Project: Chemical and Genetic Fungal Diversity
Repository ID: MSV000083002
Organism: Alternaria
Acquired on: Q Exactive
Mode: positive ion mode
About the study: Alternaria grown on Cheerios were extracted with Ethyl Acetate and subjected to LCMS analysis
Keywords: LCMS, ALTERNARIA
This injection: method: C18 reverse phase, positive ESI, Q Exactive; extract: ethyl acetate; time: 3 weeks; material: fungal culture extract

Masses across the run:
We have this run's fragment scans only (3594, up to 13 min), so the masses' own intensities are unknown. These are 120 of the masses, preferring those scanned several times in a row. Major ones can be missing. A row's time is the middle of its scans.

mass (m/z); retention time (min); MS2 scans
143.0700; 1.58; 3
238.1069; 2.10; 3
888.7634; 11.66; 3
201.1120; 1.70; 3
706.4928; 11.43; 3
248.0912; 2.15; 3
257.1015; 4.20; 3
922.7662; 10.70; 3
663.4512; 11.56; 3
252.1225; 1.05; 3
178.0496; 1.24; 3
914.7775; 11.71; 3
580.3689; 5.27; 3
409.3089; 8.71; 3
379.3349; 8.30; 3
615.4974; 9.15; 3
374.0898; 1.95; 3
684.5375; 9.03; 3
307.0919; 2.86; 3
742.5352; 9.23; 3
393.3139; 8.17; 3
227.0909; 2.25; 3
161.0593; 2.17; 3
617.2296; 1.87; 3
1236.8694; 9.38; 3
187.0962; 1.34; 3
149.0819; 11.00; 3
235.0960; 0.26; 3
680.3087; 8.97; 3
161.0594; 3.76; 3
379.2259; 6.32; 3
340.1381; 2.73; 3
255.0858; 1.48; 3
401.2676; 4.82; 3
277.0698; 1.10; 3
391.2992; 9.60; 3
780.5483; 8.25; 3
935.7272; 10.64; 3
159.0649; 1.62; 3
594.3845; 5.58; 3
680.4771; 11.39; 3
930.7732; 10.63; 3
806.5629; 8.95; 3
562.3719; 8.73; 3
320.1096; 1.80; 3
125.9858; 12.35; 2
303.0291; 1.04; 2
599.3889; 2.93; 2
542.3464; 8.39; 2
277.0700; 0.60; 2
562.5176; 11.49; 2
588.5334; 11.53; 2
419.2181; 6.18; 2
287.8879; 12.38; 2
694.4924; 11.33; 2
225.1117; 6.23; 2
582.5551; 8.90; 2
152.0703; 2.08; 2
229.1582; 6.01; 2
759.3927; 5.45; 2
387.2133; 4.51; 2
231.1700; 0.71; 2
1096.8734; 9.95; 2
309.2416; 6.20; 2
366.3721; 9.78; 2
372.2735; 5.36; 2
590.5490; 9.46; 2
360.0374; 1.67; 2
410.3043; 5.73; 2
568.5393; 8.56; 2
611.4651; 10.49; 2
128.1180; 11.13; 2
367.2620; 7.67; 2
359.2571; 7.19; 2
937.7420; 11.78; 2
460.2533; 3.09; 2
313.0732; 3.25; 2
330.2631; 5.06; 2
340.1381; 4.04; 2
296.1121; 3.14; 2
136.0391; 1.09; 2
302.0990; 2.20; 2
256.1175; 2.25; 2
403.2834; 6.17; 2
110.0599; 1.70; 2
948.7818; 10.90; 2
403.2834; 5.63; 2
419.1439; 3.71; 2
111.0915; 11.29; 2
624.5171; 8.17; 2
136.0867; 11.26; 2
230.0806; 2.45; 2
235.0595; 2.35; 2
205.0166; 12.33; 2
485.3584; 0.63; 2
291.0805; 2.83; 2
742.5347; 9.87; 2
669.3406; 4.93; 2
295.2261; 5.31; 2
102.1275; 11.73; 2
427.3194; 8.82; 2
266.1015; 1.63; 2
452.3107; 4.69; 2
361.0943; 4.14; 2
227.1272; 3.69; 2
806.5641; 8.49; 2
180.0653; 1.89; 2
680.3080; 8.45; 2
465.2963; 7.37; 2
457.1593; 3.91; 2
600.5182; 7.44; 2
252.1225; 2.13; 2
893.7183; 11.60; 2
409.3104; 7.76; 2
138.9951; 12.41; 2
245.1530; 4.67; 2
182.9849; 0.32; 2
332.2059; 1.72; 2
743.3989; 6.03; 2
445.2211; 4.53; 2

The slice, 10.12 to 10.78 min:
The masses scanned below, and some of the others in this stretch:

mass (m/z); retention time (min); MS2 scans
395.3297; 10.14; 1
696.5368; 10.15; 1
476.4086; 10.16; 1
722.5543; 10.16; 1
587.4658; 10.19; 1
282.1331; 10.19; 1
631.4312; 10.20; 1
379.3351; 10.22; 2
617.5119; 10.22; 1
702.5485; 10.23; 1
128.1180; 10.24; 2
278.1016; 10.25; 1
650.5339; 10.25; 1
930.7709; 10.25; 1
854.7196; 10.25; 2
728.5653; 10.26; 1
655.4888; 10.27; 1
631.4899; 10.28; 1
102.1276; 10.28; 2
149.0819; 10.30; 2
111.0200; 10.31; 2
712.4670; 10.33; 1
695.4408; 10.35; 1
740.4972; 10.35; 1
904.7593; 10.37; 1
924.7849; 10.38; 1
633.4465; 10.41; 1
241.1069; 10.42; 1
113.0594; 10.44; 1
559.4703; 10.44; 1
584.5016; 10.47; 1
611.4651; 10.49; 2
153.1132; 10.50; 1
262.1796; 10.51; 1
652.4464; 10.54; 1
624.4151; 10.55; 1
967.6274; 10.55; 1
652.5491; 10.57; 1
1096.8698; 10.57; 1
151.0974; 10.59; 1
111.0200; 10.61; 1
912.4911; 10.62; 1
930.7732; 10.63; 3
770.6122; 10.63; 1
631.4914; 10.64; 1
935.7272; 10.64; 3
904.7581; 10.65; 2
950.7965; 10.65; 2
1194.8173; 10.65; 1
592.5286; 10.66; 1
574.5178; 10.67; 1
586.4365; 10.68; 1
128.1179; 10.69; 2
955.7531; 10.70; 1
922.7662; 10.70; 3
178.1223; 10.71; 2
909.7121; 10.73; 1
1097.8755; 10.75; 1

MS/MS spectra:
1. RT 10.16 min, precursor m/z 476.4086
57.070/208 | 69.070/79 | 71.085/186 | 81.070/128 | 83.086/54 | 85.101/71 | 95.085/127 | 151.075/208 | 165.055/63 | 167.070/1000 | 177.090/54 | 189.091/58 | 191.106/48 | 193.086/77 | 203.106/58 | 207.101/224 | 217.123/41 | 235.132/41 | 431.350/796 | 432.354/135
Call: Formula C30H53NO3 ([M+H]+), rings plus double bonds: 5. No structure assigned.
Peaks:
  m/z 57.070 C4H9+
  m/z 69.070 C5H9+
  m/z 71.085 C5H11+
  m/z 81.070 C6H9+
  m/z 83.086 C6H11+
  m/z 85.101 C6H13+
  m/z 95.085 C7H11+
  m/z 151.075 C9H11O2+
  m/z 165.055 C9H9O3+
  m/z 167.070 C9H11O3+
  m/z 177.090 C11H13O2+
  m/z 189.091 C12H13O2+
  m/z 191.106 C12H15O2+
  m/z 193.086 C11H13O3+
  m/z 203.106 C13H15O2+
  m/z 207.101 C12H15O3+
  m/z 235.132 C14H19O3+
  m/z 431.350 C28H47O3+ (loss of C2H7N)

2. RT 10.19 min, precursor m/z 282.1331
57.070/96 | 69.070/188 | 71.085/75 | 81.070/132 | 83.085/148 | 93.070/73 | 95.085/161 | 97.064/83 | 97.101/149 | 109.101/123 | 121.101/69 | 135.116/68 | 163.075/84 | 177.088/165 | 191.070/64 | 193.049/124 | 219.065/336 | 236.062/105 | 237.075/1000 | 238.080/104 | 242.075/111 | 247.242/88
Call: Ion C14H20NO5+, likely [M+NH4]+ of C14H16O5; structure open. Estimated probability 0.77.
Candidates for C14H16O5 [M+NH4]+, with the chance of each:
  ethyl 4,6-dimethoxy-3-methyl-1-benzofuran-2-carboxylate, CCOC(=O)c1oc2cc(OC)cc(OC)c2c1C: 0.12
  CCOC(=O)c1c(C)oc2cc(OCC)c(O)cc12: 0.08
  ethyl 5,6-dimethoxy-2-methyl-1-benzofuran-3-carboxylate, CCOC(=O)c1c(C)oc2cc(OC)c(OC)cc12: 0.08
  something else: 0.72
Peaks:
  m/z 57.070 C4H9+
  m/z 69.070 C5H9+
  m/z 71.085 C5H11+
  m/z 81.070 C6H9+
  m/z 83.085 C6H11+
  m/z 93.070 C7H9+
  m/z 95.085 C7H11+
  m/z 97.064 C6H9O+
  m/z 97.101 C7H13+
  m/z 109.101 C8H13+
  m/z 121.101 C9H13+
  m/z 135.116 C10H15+
  m/z 163.075 C10H11O2+
  m/z 191.070 C11H11O3+ (loss of C3H9NO2)
  m/z 193.049 C10H9O4+ (loss of C4H11NO)
  m/z 219.065 C12H11O4+
  m/z 237.075 C12H13O5+ (loss of C2H7N)

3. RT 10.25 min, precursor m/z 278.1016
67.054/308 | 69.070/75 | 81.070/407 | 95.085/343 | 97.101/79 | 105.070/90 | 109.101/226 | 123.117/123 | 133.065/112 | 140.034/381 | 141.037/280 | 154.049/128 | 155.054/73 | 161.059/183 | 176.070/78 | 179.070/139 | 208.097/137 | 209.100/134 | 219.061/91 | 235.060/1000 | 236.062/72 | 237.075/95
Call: Best ion formula, uncertain: C14H16NO5+. Estimated probability 0.84.
Peaks:
  m/z 67.054 C5H7+
  m/z 69.070 C5H9+
  m/z 81.070 C6H9+
  m/z 95.085 C7H11+
  m/z 105.070 C8H9+
  m/z 109.101 C8H13+
  m/z 133.065 C9H9O+
  m/z 140.034 C6H6NO3+
  m/z 154.049 C7H8NO3+
  m/z 161.059 C10H9O2+
  m/z 176.070 C10H10NO2+
  m/z 179.070 C10H11O3+ (loss of C4H5NO2)
  m/z 208.097 C11H14NO3+ (loss of C3H2O2)
  m/z 235.060 C12H11O5+ (loss of C2H5N)
  m/z 237.075 C12H13O5+ (loss of C2H3N)

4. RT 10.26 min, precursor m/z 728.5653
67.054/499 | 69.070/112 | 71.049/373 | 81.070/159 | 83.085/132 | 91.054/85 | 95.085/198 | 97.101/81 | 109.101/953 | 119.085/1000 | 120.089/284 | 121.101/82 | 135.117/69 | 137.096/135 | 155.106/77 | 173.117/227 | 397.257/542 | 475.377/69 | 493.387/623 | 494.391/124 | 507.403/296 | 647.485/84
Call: Ion C41H78NO9+, likely [M+NH4]+ of C41H74O9; structure open. Estimated probability 0.98.
Peaks:
  m/z 67.054 C5H7+
  m/z 69.070 C5H9+
  m/z 71.049 C4H7O+
  m/z 81.070 C6H9+
  m/z 83.085 C6H11+
  m/z 91.054 C7H7+
  m/z 95.085 C7H11+
  m/z 97.101 C7H13+
  m/z 109.101 C8H13+
  m/z 119.085 C9H11+
  m/z 121.101 C9H13+
  m/z 135.117 C10H15+
  m/z 137.096 C9H13O+
  m/z 155.106 C9H15O2+
  m/z 173.117 C9H17O3+
  m/z 397.257 C22H37O6+
  m/z 493.387 C30H53O5+
  m/z 507.403 C31H55O5+
  m/z 647.485 C39H67O7+

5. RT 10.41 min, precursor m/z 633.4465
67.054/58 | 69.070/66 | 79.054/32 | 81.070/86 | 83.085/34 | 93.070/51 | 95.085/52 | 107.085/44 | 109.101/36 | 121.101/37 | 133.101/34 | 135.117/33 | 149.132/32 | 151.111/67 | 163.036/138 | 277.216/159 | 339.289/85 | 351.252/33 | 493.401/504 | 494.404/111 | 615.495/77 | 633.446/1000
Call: Best ion formula, uncertain: C39H62NaO5+. A better scan would help confirm this. Estimated probability 0.69.
Peaks:
  m/z 67.054 C5H7+
  m/z 69.070 C5H9+
  m/z 79.054 C6H7+
  m/z 81.070 C6H9+
  m/z 83.085 C6H11+
  m/z 93.070 C7H9+
  m/z 95.085 C7H11+
  m/z 107.085 C8H11+
  m/z 109.101 C8H13+
  m/z 121.101 C9H13+
  m/z 133.101 C10H13+
  m/z 135.117 C10H15+
  m/z 149.132 C11H17+
  m/z 151.111 C10H15O+
  m/z 163.036 C7H8NaO3+
  m/z 277.216 C18H29O2+
  m/z 339.289 C21H39O3+
  m/z 351.252 C21H35O4+
  m/z 493.401 C32H54NaO2+
  m/z 633.446 precursor

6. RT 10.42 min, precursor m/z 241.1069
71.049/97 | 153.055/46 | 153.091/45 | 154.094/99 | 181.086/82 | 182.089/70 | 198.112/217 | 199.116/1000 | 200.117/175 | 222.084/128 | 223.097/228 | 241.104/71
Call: Mass differences fit H2O to 223.097. Low-mass fragments fit 71.049 C4H7O+.

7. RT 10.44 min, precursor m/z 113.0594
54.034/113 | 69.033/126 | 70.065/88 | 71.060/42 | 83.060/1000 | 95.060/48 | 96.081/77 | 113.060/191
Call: Ion formula C6H9O2+; adduct and structure open. Possibly formed in the source. Some main peaks are unassigned, so the spectrum may be mixed.

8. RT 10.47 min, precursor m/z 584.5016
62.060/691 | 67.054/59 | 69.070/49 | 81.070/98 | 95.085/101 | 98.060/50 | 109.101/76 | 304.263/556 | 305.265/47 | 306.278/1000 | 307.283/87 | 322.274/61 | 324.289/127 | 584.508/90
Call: Ion C38H66NO3+, likely [M+H]+ of C38H65NO3; structure open. Estimated probability 0.71.
Candidates for C38H65NO3 [M+H]+, with the chance of each:
  CCC=CCC=CCC=CCCCCCCCC(=O)OCCNC(=O)CCCCCCCC=CCC=CCCCCC (in silico): 0.10
  CCC=CCC=CCC=CCCCCCCCC(=O)N(CCO)C(=O)CCCCCCCC=CCC=CCCCCC (in silico): 0.05
  something else: 0.85
Peaks:
  m/z 62.060 C2H8NO+
  m/z 67.054 C5H7+
  m/z 69.070 C5H9+
  m/z 81.070 C6H9+
  m/z 95.085 C7H11+
  m/z 98.060 C5H8NO+
  m/z 109.101 C8H13+
  m/z 304.263 C20H34NO+
  m/z 306.278 C20H36NO+
  m/z 322.274 C20H36NO2+
  m/z 324.289 C20H38NO2+
  m/z 584.508 precursor

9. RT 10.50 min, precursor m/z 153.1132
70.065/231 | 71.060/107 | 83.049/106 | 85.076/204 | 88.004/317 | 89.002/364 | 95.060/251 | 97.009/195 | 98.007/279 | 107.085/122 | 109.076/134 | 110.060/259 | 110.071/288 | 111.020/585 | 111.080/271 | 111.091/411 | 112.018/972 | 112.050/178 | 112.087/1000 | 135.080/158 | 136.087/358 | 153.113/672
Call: Ion formula C7H13N4+; adduct and structure open.

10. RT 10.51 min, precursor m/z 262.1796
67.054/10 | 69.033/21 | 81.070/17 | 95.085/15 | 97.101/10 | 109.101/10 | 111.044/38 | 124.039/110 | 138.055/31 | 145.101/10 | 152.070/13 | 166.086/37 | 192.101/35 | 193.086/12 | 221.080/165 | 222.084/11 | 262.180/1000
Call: Ion C16H24NO2+, likely [M+H]+ of C16H23NO2; structure open. Estimated probability 0.97.
Candidates for C16H23NO2 [M+H]+, with the chance of each:
  C=CC1(C)CC(C)CC(C)C1c1c(O)cc[nH]c1=O: 0.16
  deoxy-PF1140, CC1CC(C)C2c3c(ccnc3O)OC(C)C2(C)C1: 0.16
  Hypocrellutin C, CC1CC(C)C2c3c(O)ccnc3OC(C)(C1)C2C: 0.04
  CCC1CC(CC)C2C3CC(c4c(O)[nH]c(O)c43)C12: 0.04
  something else: 0.60
Peaks:
  m/z 67.054 C5H7+
  m/z 69.033 C4H5O+
  m/z 81.070 C6H9+
  m/z 95.085 C7H11+
  m/z 97.101 C7H13+
  m/z 109.101 C8H13+
  m/z 111.044 C6H7O2+
  m/z 124.039 C6H6NO2+
  m/z 138.055 C7H8NO2+
  m/z 145.101 C11H13+
  m/z 152.070 C8H10NO2+
  m/z 166.086 C9H12NO2+ (loss of C7H12)
  m/z 192.101 C11H14NO2+ (loss of C5H10)
  m/z 262.180 precursor

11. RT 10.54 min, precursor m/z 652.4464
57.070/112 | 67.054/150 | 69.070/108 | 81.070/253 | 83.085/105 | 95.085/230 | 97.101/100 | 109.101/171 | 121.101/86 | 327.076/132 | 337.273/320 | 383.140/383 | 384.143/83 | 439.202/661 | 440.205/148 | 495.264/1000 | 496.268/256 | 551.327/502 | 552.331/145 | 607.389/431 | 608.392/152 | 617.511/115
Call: Mass differences fit C2H7N to 607.389. Low-mass fragments fit 121.101 C9H13+, 109.101 C8H13+, 97.101 C7H13+, 95.085 C7H11+, 83.085 C6H11+, 81.070 C6H9+, 69.070 C5H9+, 67.054 C5H7+, 57.070 C4H9+.

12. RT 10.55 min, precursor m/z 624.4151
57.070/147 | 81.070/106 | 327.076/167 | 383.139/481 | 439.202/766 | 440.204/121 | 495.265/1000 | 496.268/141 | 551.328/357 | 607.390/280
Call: Best ion formula, uncertain: C38H59NO4P+. Estimated probability 0.64.
Candidates for C38H55O4P [M+NH4]+, with the chance of each:
  CC(C)(C)c1ccc(OP(=O)(Oc2ccc(C(C)(C)C)cc2C(C)(C)C)Oc2ccc(C(C)(C)C)cc2C(C)(C)C)cc1 (in silico): 0.17
  something else: 0.83
Peaks:
  m/z 57.070 C4H9+
  m/z 81.070 C6H9+
  m/z 383.139 C22H24O4P+
  m/z 439.202 C26H32O4P+
  m/z 495.265 C30H40O4P+
  m/z 551.328 C34H48O4P+ (loss of C4H11N)
  m/z 607.390 C38H56O4P+ (loss of NH3)

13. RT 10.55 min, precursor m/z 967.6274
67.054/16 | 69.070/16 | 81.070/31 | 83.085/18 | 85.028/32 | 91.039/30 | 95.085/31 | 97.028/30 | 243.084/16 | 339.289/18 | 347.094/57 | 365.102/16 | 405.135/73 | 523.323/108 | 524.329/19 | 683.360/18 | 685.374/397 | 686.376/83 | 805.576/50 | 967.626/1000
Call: Mass differences fit C6H10O5 to 805.576. Low-mass fragments fit 97.028 C5H5O2+, 95.085 C7H11+, 91.039 C3H7O3+, 85.028 C4H5O2+, 81.070 C6H9+.

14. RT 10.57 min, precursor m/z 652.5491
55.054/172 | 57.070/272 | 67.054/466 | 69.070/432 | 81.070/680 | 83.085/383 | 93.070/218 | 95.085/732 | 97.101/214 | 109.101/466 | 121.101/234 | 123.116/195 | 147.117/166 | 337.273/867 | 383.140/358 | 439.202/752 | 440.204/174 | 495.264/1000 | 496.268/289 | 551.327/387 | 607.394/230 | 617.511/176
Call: Ion formula C39H74NO6+; adduct and structure open. Estimated probability 0.96. Likely class: Glycerolipids.
Peaks:
  m/z 55.054 C4H7+
  m/z 57.070 C4H9+
  m/z 67.054 C5H7+
  m/z 69.070 C5H9+
  m/z 81.070 C6H9+
  m/z 83.085 C6H11+
  m/z 93.070 C7H9+
  m/z 95.085 C7H11+
  m/z 97.101 C7H13+
  m/z 109.101 C8H13+
  m/z 121.101 C9H13+
  m/z 123.116 C9H15+
  m/z 147.117 C11H15+
  m/z 337.273 C21H37O3+
  m/z 617.511 C39H69O5+ (loss of H2O + NH3)

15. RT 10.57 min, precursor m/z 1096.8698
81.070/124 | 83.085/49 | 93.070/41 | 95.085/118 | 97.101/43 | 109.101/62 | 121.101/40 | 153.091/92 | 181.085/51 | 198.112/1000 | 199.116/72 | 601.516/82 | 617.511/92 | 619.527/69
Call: Low-mass fragments fit 109.101 C8H13+, 95.085 C7H11+, 81.070 C6H9+.

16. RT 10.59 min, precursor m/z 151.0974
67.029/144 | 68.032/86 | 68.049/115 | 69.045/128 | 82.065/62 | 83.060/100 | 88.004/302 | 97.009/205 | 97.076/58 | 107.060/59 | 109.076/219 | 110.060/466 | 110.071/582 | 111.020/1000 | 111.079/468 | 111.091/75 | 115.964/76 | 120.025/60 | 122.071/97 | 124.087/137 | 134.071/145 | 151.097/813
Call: Best ion formula, uncertain: C7H11N4+. Estimated probability 0.58.
Peaks:
  m/z 67.029 C3H3N2+ (loss of C4H8N2)
  m/z 68.049 C4H6N+ (loss of C3H5N3)
  m/z 69.045 C3H5N2+ (loss of C4H6N2)
  m/z 82.065 C5H8N+ (loss of C2H3N3)
  m/z 83.060 C4H7N2+ (loss of C3H4N2)
  m/z 97.076 C5H9N2+ (loss of C2H2N2)
  m/z 107.060 C6H7N2+ (loss of CH4N2)
  m/z 109.076 C6H9N2+ (loss of CH2N2)
  m/z 110.071 C5H8N3+ (loss of C2H3N)
  m/z 111.091 C6H11N2+ (loss of CN2)
  m/z 122.071 C6H8N3+ (loss of CH3N)
  m/z 124.087 C6H10N3+ (loss of HCN)
  m/z 134.071 C7H8N3+ (loss of NH3)
  m/z 151.097 precursor

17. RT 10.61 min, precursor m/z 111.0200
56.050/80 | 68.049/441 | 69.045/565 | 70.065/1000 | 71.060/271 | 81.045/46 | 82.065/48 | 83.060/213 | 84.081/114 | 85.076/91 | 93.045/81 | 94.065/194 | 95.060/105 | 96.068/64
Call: Unassigned.

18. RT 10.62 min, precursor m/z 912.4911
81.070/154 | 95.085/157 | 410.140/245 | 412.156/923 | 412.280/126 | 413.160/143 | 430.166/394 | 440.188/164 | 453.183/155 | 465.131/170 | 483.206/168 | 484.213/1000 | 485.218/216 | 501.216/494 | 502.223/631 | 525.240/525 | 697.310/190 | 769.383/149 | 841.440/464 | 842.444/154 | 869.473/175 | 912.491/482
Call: Low-mass fragments fit 95.085 C7H11+, 81.070 C6H9+.

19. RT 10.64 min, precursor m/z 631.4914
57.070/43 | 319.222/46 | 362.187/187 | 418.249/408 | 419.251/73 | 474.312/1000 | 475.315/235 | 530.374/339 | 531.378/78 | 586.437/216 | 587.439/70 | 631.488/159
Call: Best ion formula, uncertain: C37H68NaO6+. A better scan would help confirm this. Some main peaks are unassigned, so the spectrum may be mixed.

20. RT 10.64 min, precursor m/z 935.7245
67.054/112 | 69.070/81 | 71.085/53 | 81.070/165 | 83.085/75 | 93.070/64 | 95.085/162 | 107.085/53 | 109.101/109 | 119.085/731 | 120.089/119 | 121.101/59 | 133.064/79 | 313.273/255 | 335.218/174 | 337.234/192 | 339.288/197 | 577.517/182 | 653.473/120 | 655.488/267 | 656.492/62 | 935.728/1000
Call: Ion C57H100NaO8+, likely [M+Na]+ of C57H100O8; structure open. A better scan would help confirm this. Estimated probability 0.87.
Peaks:
  m/z 67.054 C5H7+
  m/z 69.070 C5H9+
  m/z 71.085 C5H11+
  m/z 81.070 C6H9+
  m/z 83.085 C6H11+
  m/z 93.070 C7H9+
  m/z 95.085 C7H11+
  m/z 107.085 C8H11+
  m/z 109.101 C8H13+
  m/z 119.085 C9H11+
  m/z 121.101 C9H13+
  m/z 133.064 C9H9O+
  m/z 313.273 C19H37O3+
  m/z 335.218 C18H32NaO4+
  m/z 337.234 C18H34NaO4+
  m/z 339.288 C21H39O3+
  m/z 653.473 C39H66NaO6+
  m/z 655.488 C39H68NaO6+
  m/z 935.728 precursor

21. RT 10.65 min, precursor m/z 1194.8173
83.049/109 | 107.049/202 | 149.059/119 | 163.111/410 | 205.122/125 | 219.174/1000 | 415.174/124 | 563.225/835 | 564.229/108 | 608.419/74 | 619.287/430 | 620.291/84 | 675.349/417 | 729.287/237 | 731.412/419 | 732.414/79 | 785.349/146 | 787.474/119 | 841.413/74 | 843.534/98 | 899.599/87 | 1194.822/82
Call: Likely Antioxidant 1010, CC(C)(C)c1cc(CCC(=O)OCC(COC(=O)CCc2cc(C(C)(C)C)c(O)c(C(C)(C)C)c2)(COC(=O)CCc2cc(C(C)(C)C)c(O)c(C(C)(C)C)c2)COC(=O)CCc2cc(C(C)(C)C)c(O)c(C(C)(C)C)c2)cc(C(C)(C)C)c1O (C73H108O12, [M+NH4]+). Estimated probability 0.84.
Candidates for C73H108O12 [M+NH4]+, with the chance of each:
  Antioxidant 1010, CC(C)(C)c1cc(CCC(=O)OCC(COC(=O)CCc2cc(C(C)(C)C)c(O)c(C(C)(C)C)c2)(COC(=O)CCc2cc(C(C)(C)C)c(O)c(C(C)(C)C)c2)COC(=O)CCc2cc(C(C)(C)C)c(O)c(C(C)(C)C)c2)cc(C(C)(C)C)c1O: 0.84
  something else: 0.16
Peaks:
  m/z 83.049 C5H7O+
  m/z 107.049 C7H7O+ hydroxybenzyl
  m/z 149.059 C9H9O2+
  m/z 163.111 C11H15O+
  m/z 205.122 C13H17O2+
  m/z 219.174 C15H23O+ from *Cc1cc(C(C)(C)C)c(O)c(C(C)(C)C)c1
  m/z 415.174 C23H27O7+
  m/z 675.349 C40H51O9+
  m/z 729.287 C41H45O12+
  m/z 731.412 C44H59O9+
  m/z 787.474 C48H67O9+
  m/z 841.413 C49H61O12+
  m/z 899.599 C56H83O9+
  m/z 1194.822 precursor

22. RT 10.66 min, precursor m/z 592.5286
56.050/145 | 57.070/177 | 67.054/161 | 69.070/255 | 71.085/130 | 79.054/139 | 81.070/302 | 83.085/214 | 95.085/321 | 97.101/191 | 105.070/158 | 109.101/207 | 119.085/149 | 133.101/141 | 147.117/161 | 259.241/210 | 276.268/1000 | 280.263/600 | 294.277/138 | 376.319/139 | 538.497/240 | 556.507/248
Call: Best ion formula, uncertain: C37H70NO4+. Estimated probability 0.81.
Peaks:
  m/z 56.050 C3H6N+
  m/z 57.070 C4H9+
  m/z 67.054 C5H7+
  m/z 69.070 C5H9+
  m/z 71.085 C5H11+
  m/z 79.054 C6H7+
  m/z 81.070 C6H9+
  m/z 83.085 C6H11+
  m/z 95.085 C7H11+
  m/z 97.101 C7H13+
  m/z 105.070 C8H9+
  m/z 109.101 C8H13+
  m/z 119.085 C9H11+
  m/z 133.101 C10H13+
  m/z 147.117 C11H15+
  m/z 259.241 C19H31+
  m/z 276.268 C19H34N+
  m/z 280.263 C18H34NO+
  m/z 376.319 C24H42NO2+
  m/z 538.497 C37H64NO+ (loss of 3 H2O)
  m/z 556.507 C37H66NO2+ (loss of 2 H2O)

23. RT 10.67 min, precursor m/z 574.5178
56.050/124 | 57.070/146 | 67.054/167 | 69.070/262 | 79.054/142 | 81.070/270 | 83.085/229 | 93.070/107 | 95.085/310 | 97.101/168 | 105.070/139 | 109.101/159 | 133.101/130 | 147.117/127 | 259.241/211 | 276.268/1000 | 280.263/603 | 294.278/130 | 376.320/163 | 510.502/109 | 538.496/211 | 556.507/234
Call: Likely the lipid Cer 37:4;O2 (C37H67NO3, [M+H]+). Estimated probability 0.79.
Peaks:
  m/z 56.050 C3H6N+
  m/z 57.070 C4H9+
  m/z 67.054 C5H7+
  m/z 69.070 C5H9+
  m/z 79.054 C6H7+
  m/z 81.070 C6H9+
  m/z 83.085 C6H11+
  m/z 93.070 C7H9+
  m/z 95.085 C7H11+
  m/z 97.101 C7H13+
  m/z 105.070 C8H9+
  m/z 109.101 C8H13+
  m/z 133.101 C10H13+
  m/z 147.117 C11H15+
  m/z 259.241 C19H31+
  m/z 276.268 C19H34N+
  m/z 280.263 C18H34NO+
  m/z 294.278 C19H36NO+
  m/z 376.320 C24H42NO2+
  m/z 510.502 C36H64N+ (loss of CH2O2 + H2O)
  m/z 538.496 C37H64NO+ (loss of 2 H2O)
  m/z 556.507 C37H66NO2+ (loss of H2O)

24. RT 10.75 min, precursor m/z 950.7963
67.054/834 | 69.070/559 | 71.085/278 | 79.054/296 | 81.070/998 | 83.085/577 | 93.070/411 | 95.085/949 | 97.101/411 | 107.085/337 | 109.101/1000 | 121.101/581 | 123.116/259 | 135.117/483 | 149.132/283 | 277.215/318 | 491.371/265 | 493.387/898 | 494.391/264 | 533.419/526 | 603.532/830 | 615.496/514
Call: Best ion formula, uncertain: C57H108NO9+.
Peaks:
  m/z 67.054 C5H7+
  m/z 69.070 C5H9+
  m/z 71.085 C5H11+
  m/z 79.054 C6H7+
  m/z 81.070 C6H9+
  m/z 83.085 C6H11+
  m/z 93.070 C7H9+
  m/z 95.085 C7H11+
  m/z 97.101 C7H13+
  m/z 107.085 C8H11+
  m/z 109.101 C8H13+
  m/z 121.101 C9H13+
  m/z 123.116 C9H15+
  m/z 135.117 C10H15+
  m/z 149.132 C11H17+
  m/z 277.215 C18H29O2+
  m/z 491.371 C30H51O5+
  m/z 493.387 C30H53O5+
  m/z 533.419 C33H57O5+
  m/z 603.532 C39H71O4+

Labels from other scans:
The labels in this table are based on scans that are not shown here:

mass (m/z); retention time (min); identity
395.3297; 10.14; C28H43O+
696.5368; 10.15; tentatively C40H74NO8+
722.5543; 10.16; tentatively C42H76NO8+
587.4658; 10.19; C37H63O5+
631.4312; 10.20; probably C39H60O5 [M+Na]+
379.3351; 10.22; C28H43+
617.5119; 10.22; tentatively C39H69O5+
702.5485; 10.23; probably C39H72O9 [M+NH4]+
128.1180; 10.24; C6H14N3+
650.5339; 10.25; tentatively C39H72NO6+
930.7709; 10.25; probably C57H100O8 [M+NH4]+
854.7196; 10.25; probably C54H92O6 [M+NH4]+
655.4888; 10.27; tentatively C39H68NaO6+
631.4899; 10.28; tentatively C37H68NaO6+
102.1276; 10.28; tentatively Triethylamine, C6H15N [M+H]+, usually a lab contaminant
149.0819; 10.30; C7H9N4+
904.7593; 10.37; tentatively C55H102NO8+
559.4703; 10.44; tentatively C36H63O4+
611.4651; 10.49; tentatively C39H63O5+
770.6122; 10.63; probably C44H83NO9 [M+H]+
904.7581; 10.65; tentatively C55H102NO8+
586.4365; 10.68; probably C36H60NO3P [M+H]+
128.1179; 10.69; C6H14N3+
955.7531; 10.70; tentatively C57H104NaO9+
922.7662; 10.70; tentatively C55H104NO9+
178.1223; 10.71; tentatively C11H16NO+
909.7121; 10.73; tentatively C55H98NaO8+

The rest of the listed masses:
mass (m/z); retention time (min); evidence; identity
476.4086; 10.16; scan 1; probably C30H53NO3 [M+H]+
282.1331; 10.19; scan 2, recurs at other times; probably C14H16O5 [M+NH4]+ (perhaps background, or a peak's tail)
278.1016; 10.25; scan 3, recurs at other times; tentatively C14H16NO5+ (perhaps background, or a peak's tail)
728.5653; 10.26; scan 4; probably C41H74O9 [M+NH4]+
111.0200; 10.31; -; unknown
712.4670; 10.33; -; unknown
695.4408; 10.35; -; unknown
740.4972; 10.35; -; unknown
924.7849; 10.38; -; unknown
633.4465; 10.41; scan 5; tentatively C39H62NaO5+
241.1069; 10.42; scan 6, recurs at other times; unknown (perhaps background, or a peak's tail)
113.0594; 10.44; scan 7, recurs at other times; probably C6H9O2+ (the spectrum may be mixed) (perhaps background, or a peak's tail)
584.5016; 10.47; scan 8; probably C38H65NO3 [M+H]+
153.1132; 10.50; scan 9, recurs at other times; probably C7H13N4+ (perhaps background, or a peak's tail)
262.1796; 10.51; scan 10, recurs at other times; probably C16H23NO2 [M+H]+ (perhaps background, or a peak's tail)
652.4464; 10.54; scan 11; unknown
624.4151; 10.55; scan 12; tentatively C38H59NO4P+
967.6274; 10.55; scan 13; unknown
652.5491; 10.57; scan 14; C39H74NO6+
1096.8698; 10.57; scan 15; unknown
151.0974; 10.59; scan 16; tentatively C7H11N4+
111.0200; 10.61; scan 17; unknown
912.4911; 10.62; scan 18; unknown
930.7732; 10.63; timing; probably [M+NH4]+ of the molecule that gives 935.7272 (C57H100O8)
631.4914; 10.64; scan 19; tentatively C37H68NaO6+ (the spectrum may be mixed)
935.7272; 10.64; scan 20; probably C57H100O8 [M+Na]+
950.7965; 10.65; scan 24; tentatively C57H108NO9+
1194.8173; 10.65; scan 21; likely Antioxidant 1010, C73H108O12 [M+NH4]+, usually a lab contaminant
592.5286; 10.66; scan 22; tentatively C37H70NO4+
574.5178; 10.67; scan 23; likely Cer 37:4;O2, C37H67NO3 [M+H]+
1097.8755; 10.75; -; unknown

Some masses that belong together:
- At 10.64 min, 2 masses probably come from one molecule, C57H100O8: 935.7272 [M+Na]+ and 930.7732 [M+NH4]+.